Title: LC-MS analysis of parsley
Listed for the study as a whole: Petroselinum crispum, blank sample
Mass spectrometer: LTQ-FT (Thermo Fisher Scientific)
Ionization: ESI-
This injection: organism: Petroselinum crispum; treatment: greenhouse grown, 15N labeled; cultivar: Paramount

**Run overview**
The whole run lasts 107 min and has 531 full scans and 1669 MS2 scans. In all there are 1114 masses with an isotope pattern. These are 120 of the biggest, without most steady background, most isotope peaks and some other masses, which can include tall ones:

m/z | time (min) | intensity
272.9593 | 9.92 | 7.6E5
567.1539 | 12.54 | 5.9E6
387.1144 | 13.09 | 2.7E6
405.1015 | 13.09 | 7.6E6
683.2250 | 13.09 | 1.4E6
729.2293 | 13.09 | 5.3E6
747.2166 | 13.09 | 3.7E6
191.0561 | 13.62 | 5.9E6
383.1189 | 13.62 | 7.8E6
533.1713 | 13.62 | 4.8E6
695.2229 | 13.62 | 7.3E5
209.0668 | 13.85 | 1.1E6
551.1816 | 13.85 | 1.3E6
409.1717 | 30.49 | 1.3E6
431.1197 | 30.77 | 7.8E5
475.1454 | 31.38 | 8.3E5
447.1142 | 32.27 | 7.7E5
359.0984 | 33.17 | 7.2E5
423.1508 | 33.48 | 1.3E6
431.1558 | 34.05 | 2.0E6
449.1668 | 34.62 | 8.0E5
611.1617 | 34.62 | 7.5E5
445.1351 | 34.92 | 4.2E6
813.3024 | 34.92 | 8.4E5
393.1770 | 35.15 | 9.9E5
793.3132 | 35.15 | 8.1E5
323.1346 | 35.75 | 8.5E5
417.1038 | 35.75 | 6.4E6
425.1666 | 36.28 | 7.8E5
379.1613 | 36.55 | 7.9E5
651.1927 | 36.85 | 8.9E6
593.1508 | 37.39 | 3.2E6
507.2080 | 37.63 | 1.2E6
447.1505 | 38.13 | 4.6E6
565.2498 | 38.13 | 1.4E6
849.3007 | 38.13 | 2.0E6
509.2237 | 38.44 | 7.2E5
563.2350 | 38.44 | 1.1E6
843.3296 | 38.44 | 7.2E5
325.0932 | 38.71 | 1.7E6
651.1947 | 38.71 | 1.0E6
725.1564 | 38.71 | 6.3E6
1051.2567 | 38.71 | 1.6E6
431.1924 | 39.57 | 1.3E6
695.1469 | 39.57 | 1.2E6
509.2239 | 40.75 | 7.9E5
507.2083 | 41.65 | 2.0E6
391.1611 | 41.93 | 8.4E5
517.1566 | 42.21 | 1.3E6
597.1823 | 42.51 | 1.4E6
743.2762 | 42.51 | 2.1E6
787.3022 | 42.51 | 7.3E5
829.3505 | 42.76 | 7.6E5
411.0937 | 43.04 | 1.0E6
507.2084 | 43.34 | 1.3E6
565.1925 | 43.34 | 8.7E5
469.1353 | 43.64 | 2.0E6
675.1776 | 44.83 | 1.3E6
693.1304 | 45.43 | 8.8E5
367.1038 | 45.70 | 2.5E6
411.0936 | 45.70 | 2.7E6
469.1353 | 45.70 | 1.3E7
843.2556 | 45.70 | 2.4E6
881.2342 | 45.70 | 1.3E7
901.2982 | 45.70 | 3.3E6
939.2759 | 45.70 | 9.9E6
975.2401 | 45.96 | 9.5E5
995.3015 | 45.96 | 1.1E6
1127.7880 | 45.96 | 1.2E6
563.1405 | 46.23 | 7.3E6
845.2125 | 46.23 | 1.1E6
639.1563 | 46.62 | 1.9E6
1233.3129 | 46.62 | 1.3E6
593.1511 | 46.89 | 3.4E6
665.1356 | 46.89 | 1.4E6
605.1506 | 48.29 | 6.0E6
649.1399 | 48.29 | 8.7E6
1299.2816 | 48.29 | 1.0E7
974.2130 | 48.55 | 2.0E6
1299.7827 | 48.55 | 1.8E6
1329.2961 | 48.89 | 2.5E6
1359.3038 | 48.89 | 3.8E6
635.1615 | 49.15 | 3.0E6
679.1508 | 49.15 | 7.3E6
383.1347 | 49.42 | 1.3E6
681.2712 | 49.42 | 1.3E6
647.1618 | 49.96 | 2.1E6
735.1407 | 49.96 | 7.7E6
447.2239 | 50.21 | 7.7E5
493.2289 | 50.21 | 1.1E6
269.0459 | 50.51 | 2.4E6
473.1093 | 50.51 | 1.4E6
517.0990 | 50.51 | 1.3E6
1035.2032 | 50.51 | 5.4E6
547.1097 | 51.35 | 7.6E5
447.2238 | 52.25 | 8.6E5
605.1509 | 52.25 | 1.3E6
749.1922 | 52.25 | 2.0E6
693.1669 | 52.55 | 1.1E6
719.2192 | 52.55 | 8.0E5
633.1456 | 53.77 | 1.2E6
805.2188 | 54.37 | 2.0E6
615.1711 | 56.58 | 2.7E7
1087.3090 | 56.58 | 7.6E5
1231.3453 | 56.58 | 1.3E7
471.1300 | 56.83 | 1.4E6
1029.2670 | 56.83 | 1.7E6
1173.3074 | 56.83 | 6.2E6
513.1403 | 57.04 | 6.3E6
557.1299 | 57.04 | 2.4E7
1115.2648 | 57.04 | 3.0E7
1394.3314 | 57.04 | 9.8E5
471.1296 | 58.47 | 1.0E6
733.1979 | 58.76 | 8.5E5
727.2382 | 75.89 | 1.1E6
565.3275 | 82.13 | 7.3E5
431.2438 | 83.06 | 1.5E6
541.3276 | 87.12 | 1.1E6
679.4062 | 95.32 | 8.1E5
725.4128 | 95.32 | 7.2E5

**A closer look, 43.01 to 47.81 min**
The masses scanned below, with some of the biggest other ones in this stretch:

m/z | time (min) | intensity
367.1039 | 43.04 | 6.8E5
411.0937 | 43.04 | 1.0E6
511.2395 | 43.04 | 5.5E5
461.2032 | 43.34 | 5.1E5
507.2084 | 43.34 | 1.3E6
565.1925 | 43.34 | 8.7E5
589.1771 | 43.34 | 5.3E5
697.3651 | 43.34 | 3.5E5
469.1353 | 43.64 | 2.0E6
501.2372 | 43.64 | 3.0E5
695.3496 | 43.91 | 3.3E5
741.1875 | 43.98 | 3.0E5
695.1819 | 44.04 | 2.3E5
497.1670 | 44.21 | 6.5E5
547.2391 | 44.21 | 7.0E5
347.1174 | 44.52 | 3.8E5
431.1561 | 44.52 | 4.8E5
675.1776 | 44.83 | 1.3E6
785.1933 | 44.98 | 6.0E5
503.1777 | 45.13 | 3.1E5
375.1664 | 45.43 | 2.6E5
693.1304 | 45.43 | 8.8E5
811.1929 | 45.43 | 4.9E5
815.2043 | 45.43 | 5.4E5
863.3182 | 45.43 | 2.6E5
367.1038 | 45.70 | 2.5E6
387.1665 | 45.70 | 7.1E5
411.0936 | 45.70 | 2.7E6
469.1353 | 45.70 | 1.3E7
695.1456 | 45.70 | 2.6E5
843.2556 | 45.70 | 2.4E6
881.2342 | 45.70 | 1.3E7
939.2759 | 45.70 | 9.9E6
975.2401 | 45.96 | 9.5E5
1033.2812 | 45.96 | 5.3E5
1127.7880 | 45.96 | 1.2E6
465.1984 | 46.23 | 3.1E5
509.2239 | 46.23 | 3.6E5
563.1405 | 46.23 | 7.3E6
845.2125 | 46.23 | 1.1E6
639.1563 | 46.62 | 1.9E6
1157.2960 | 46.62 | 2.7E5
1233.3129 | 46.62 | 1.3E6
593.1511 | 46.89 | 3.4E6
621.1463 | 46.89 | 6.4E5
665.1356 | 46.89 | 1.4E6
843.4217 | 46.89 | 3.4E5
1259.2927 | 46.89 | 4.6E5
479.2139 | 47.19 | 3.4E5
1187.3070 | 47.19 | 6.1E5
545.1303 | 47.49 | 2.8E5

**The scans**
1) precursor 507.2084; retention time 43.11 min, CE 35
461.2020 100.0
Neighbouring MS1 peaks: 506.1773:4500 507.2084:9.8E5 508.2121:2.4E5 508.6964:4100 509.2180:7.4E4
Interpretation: Tentative composition C22H35O13-. A better scan would help confirm this.
Annotated peaks:
  461.2020: C21H33O11- (CH2O2 lost)

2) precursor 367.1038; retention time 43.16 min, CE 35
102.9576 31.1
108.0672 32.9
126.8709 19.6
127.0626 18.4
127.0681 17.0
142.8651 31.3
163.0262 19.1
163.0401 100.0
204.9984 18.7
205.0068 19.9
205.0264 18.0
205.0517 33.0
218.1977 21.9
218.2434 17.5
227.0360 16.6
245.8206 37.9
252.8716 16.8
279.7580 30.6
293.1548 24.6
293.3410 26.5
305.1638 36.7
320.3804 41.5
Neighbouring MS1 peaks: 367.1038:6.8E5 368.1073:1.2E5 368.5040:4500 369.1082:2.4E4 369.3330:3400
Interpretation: Tentative composition C17H19O9-. Much of the strong signal is not assigned to this ion.

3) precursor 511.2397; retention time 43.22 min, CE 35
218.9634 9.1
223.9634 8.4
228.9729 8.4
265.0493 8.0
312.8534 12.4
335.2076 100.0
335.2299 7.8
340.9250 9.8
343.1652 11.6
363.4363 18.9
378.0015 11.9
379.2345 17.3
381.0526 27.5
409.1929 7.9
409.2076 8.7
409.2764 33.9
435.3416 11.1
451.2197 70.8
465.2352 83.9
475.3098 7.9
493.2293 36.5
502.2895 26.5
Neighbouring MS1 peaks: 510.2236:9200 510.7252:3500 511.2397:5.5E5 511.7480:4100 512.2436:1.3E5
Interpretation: Tentative composition C22H39O13-.
Annotated peaks:
  335.2076: C16H31O7-
  379.2345: C18H35O8-
  409.2076: C18H33O10-
  451.2197: C20H35O11- (C2H4O2 lost)
  465.2352: C21H37O11- (CH2O2 lost)
  493.2293: C22H37O12- (H2O lost)

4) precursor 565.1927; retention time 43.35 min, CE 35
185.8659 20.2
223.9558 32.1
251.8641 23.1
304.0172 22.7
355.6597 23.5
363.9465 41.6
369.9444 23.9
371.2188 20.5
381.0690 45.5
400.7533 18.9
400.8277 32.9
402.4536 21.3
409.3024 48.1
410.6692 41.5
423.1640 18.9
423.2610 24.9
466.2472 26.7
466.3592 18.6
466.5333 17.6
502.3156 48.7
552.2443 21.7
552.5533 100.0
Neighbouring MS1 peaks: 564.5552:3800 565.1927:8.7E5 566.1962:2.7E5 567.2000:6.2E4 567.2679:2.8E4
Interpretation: Tentative composition C27H33O13-. Much of the strong signal is not assigned to this ion.

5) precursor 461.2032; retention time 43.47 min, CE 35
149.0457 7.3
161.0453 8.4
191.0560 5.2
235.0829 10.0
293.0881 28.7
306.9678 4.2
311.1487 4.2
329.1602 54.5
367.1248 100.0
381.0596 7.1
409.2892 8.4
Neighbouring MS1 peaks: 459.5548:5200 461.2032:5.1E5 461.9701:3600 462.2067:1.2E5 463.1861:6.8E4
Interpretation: This mass peaks at the same time as that of scan 1, whose fragments include this mass, so it may be a piece broken off in the ion source. Without that clue: Composition C21H33O11-; not identified further.
Annotated peaks:
  149.0457: C5H9O5-
  161.0453: C6H9O5-
  191.0560: C7H11O6-
  235.0829: C9H15O7-
  293.0881: C11H17O9-
  311.1487: C16H23O6-
  329.1602: C16H25O7-
  367.1248: C14H23O11- (C7H10 lost)

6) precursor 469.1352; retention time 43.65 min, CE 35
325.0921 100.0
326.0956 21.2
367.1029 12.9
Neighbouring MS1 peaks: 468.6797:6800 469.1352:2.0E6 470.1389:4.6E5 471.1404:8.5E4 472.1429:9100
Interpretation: Ion C21H25O12-, likely [M-H]- of C21H26O12; structure open.
Annotated peaks:
  325.0921: C15H17O8-
  367.1029: C17H19O9-

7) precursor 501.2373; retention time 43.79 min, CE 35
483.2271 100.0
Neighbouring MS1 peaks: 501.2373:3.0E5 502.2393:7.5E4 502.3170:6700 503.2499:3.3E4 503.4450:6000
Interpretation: Precursor loses H2O to 483.2271. Tentative formulas, best first: C21H43O9P2- 0.46; C23H38N2O8P- 0.15; C30H33N2O5- 0.13.

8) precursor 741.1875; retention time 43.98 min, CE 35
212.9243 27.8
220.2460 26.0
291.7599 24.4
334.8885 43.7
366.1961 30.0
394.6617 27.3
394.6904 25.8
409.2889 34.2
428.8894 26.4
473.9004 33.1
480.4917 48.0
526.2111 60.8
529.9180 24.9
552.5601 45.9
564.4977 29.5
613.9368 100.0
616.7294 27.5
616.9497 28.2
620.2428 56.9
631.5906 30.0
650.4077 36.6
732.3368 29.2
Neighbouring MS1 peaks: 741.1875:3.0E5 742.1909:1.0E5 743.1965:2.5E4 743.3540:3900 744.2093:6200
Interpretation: Tentative composition C32H37O20-. Much of the strong signal is not assigned to this ion.

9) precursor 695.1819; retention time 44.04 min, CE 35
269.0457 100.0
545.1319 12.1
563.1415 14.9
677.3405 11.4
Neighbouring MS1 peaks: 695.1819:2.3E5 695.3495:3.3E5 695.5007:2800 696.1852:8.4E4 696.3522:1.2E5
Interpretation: Ion C31H35O18-, likely [M-H]- of C31H36O18; structure open. The spectrum may be mixed.
Annotated peaks:
  269.0457: C15H9O5-
  545.1319: C26H25O13-
  563.1415: C26H27O14-

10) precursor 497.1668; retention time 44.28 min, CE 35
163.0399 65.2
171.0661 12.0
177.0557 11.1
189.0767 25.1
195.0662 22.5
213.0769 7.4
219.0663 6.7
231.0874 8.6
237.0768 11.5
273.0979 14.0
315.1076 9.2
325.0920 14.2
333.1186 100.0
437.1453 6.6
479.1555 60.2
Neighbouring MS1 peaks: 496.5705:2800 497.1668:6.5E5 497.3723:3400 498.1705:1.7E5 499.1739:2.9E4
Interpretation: Ion C23H29O12-, likely [M-H]- of C23H30O12; structure open.
Annotated peaks:
  163.0399: C9H7O3-
  171.0661: C8H11O4-
  177.0557: C10H9O3-
  189.0767: C8H13O5-
  195.0662: C10H11O4-
  213.0769: C10H13O5-
  219.0663: C12H11O4-
  231.0874: C10H15O6-
  237.0768: C12H13O5-
  273.0979: C12H17O7-
  315.1076: C14H19O8-
  325.0920: C15H17O8-
  333.1186: C14H21O9-
  437.1453: C21H25O10- (C2H4O2 lost)
  479.1555: C23H27O11- (H2O lost)

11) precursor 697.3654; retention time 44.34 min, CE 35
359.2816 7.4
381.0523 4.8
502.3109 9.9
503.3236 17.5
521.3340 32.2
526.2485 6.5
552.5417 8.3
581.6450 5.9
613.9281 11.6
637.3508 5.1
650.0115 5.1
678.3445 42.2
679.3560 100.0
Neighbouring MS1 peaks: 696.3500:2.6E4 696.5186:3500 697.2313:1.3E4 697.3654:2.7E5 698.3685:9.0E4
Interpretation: Ion C42H50FN2O6-; neutral C42H51FN2O6, RDBE 18; structure open.
Annotated peaks:
  359.2816: C20H39O5-
  521.3340: C36H42FN2-
  637.3508: C41H49O6- (CHFN2 lost)
  678.3445: C42H47FN2O5-•
  679.3560: C42H48FN2O5- (H2O lost)

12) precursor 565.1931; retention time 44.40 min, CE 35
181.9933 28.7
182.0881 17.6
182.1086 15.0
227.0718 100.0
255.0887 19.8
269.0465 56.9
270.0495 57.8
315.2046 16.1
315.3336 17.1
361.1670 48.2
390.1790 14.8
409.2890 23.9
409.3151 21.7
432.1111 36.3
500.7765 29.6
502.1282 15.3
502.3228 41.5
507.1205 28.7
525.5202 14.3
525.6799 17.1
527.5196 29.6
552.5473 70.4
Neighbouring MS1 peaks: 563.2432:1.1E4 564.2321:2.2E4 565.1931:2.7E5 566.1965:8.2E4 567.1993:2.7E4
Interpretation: Tentative composition C27H33O13-. A better scan would help confirm this. Much of the strong signal is not assigned to this ion.

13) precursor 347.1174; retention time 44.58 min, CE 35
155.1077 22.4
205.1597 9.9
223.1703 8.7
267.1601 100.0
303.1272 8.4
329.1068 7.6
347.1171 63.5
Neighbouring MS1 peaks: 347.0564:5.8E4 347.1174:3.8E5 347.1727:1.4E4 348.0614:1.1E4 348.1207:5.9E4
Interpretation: Ion C15H23O7S-, likely [M-H]- of C15H24O7S; structure open.
Annotated peaks:
  155.1077: C9H15O2-
  205.1597: C14H21O-
  223.1703: C14H23O2-
  267.1601: C15H23O4- (SO3 lost)
  303.1272: C14H23O5S- (CO2 lost)
  329.1068: C15H21O6S- (H2O lost)
  347.1171: precursor

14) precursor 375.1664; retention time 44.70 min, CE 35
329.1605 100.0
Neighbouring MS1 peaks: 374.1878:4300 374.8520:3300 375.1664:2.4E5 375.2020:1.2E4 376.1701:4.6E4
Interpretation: Precursor loses CH2O2 to 329.1605. Tentative formulas, best first: C17H27O9- 0.60.

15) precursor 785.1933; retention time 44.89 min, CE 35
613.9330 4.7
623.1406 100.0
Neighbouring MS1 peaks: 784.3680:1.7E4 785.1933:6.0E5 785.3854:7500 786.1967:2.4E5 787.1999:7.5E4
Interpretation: Tentatively COc1cc(C=CC(=O)OCC2OC(Oc3c(-c4ccc(O)cc4)oc4cc(OC5OC(CO)C(O)C(O)C5O)cc(O)c4c3=O)C(O)C(O)C2O)ccc1O or a related isomer (C37H38O19, [M-H]-).
Structure candidates for C37H38O19 [M-H]-, most likely first:
  40% COc1cc(C=CC(=O)OCC2OC(Oc3c(-c4ccc(O)cc4)oc4cc(OC5OC(CO)C(O)C(O)C5O)cc(O)c4c3=O)C(O)C(O)C2O)ccc1O
  4% COc1ccc(-c2oc3cc(OC4OC(CO)C(O)C(O)C4O)cc(O)c3c(=O)c2OC2OC(COC(=O)C=Cc3ccc(O)c(O)c3)C(O)C(O)C2O)cc1 (in silico)
  3% COc1cc(C=CC(=O)OC2C(CO)OC(Oc3c(-c4ccc(O)cc4)oc4cc(OC5OC(CO)C(O)C(O)C5O)cc(O)c4c3=O)C(O)C2O)ccc1O
  53% something else
Annotated peaks:
  623.1406: C31H27O14-

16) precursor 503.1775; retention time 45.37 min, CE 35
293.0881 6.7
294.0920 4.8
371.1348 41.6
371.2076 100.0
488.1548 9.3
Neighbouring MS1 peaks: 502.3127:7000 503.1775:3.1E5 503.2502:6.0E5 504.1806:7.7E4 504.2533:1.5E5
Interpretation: Tentative composition C22H31O13-. The spectrum may be mixed.
Annotated peaks:
  293.0881: C11H17O9-
  371.1348: C17H23O9-
  371.2076: C19H31O7-

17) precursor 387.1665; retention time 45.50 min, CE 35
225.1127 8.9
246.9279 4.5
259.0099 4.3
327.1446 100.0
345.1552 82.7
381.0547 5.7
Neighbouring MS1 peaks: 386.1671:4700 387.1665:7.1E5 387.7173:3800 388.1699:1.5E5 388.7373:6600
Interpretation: Precursor loses C2H2O to 345.1552, C2H4O2 to 327.1446. Tentative formulas, best first: C18H27O9- 0.83. If right, neutral C18H28O9, [M-H]-. Under C18H27O9-: fragment formulas: 345.1552 C16H25O8-, 327.1446 C16H23O7-, 259.0099 C9H7O9-, 225.1127 C12H17O4-.

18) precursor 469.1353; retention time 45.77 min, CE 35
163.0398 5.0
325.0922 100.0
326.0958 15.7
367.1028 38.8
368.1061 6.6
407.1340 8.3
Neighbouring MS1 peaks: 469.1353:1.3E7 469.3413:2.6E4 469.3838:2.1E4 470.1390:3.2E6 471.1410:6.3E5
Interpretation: Ion C21H25O12-, likely [M-H]- of C21H26O12; structure open.
Annotated peaks:
  163.0398: C9H7O3-
  325.0922: C15H17O8-
  367.1028: C17H19O9-
  407.1340: C20H23O9- (CH2O3 lost)

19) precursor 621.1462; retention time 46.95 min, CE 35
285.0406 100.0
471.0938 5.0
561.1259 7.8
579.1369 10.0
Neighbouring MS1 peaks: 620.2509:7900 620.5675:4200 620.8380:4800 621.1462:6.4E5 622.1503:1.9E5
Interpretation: Ion C28H29O16-, likely [M-H]- of C28H30O16; structure open.
Annotated peaks:
  285.0406: C15H9O6-
  471.0938: C23H19O11-
  561.1259: C26H25O14- (C2H4O2 lost)
  579.1369: C26H27O15- (C2H2O lost)

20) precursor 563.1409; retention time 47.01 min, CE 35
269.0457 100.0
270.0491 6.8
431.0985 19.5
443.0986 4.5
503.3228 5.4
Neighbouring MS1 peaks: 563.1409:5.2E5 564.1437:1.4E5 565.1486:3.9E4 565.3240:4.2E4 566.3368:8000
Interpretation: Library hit: Apiin; C26H28O14; [M-H]-; Oc1cc(OC2OC(CO)C(O)C(O)C2OC2OCC(O)(CO)C2O)cc2oc(-c3ccc(O)cc3)cc(=O)c12. Stereochemistry is not determined.
Annotated peaks:
  269.0457: C15H9O5-
  431.0985: C21H19O10-
  443.0986: C22H19O10-

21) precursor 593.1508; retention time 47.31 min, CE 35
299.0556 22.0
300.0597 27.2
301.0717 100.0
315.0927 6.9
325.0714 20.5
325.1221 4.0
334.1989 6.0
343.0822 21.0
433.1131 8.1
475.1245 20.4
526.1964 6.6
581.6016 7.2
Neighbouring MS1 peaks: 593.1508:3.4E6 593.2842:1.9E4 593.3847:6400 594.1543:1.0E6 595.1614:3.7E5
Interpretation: Ion C27H29O15-, likely [M-H]- of C27H30O15; structure open.
Annotated peaks:
  299.0556: C16H11O6-
  301.0717: C16H13O6-
  315.0927: C10H19O11-
  325.0714: C18H13O6-
  325.1221: C23H17O2-
  343.0822: C18H15O7-
  433.1131: C21H21O10-
  475.1245: C23H23O11-

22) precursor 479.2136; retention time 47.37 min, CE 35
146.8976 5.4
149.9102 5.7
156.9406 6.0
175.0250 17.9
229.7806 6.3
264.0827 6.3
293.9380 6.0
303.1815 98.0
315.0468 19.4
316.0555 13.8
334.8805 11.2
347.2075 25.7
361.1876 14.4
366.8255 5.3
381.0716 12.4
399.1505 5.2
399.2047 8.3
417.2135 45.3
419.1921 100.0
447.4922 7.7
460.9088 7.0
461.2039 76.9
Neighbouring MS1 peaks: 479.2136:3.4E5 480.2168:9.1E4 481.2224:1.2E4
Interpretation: Tentative composition C21H35O12-.
Annotated peaks:
  175.0250: C6H7O6-
  303.1815: C15H27O6-
  347.2075: C17H31O7-
  361.1876: C17H29O8-
  399.1505: C15H27O12- (C6H8 lost)
  417.2135: C20H33O9- (CH2O3 lost)
  419.1921: C19H31O10- (C2H4O2 lost)
  461.2039: C21H33O11- (H2O lost)

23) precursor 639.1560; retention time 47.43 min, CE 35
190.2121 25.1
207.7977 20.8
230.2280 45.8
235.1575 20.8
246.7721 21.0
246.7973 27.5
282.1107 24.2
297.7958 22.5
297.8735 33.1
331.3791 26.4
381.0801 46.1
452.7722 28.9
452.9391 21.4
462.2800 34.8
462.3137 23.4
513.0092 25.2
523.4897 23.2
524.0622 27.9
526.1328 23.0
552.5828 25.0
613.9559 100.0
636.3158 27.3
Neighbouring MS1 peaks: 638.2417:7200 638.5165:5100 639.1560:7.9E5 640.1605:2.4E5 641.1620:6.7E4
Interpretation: Composition C28H31O17-; not identified further. Much of the strong signal is not assigned to this ion.

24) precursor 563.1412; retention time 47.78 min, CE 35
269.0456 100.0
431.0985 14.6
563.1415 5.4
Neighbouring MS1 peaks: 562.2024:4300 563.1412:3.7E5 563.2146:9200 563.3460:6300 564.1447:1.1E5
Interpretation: Neutral formula C26H28O14 ([M-H]-); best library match Apiin, SMILES O=c1cc(-c2ccc(O)cc2)oc2cc(OC3OC(CO)C(O)C(O)C3OC3OCC(O)(CO)C3O)cc(O)c12. Regioisomers cannot be ruled out by MS2.
Annotated peaks:
  269.0456: C15H9O5-
  431.0985: C21H19O10-
  563.1415: precursor

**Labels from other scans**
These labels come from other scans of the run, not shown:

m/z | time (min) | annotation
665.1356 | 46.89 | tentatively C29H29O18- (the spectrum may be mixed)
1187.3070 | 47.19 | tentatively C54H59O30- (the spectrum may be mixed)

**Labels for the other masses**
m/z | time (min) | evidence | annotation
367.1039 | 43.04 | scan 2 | tentatively C17H19O9- (the spectrum may be mixed)
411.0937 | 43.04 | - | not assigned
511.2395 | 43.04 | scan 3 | tentatively C22H39O13-
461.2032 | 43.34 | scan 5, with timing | C21H33O11-, probably an in-source fragment of the molecule that gives 507.2084 (tentatively C22H35O13-)
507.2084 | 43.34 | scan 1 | tentatively C22H35O13-
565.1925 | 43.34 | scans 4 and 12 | tentatively C27H33O13- (the spectrum may be mixed)
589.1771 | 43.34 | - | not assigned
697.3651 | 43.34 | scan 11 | C42H50FN2O6-
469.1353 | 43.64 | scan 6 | probably C21H26O12 [M-H]-
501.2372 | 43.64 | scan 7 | not assigned
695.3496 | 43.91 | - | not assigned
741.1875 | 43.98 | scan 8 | tentatively C32H37O20- (the spectrum may be mixed)
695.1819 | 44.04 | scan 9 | probably C31H36O18 [M-H]- (the spectrum may be mixed)
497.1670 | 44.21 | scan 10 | probably C23H30O12 [M-H]-
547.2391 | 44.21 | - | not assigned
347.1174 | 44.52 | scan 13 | probably C15H24O7S [M-H]-
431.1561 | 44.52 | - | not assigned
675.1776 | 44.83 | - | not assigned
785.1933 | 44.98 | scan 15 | tentatively COc1cc(C=CC(=O)OCC2OC(Oc3c(-c4ccc(O)cc4)oc4cc(OC5OC(CO)C(O)C(O)C5O)cc(O)c4c3=O)C(O)C(O)C2O)ccc1O or an isomer, C37H38O19 [M-H]-
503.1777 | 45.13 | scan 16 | tentatively C22H31O13- (the spectrum may be mixed)
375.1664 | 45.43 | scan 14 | not assigned
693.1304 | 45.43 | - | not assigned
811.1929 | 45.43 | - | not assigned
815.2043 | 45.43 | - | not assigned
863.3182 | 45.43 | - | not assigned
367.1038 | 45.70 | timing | probably an in-source fragment of the molecule that gives 469.1353 (C21H26O12)
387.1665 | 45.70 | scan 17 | not assigned
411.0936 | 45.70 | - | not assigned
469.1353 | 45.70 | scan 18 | probably C21H26O12 [M-H]-
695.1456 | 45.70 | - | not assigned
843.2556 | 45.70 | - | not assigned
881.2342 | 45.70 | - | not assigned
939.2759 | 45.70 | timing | probably [2M-H]- of the molecule that gives 469.1353 (C21H26O12)
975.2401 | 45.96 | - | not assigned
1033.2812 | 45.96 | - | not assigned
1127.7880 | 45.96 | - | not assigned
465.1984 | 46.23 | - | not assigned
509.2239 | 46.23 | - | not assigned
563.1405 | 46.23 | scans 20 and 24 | putatively Apiin or an isomer, C26H28O14 [M-H]-
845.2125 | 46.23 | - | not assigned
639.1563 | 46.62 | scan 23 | probably C28H31O17- (the spectrum may be mixed)
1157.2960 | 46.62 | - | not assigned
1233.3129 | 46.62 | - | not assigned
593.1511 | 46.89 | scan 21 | probably C27H30O15 [M-H]-
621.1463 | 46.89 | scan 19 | probably C28H30O16 [M-H]-
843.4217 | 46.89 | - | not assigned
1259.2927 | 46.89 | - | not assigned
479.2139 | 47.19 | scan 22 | tentatively C21H35O12-
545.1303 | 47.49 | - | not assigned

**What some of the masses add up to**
- At 45.70 min, 3 masses probably come from one molecule, C21H26O12: 469.1353 [M-H]-, 939.2759 [2M-H]- and 367.1038 fragment.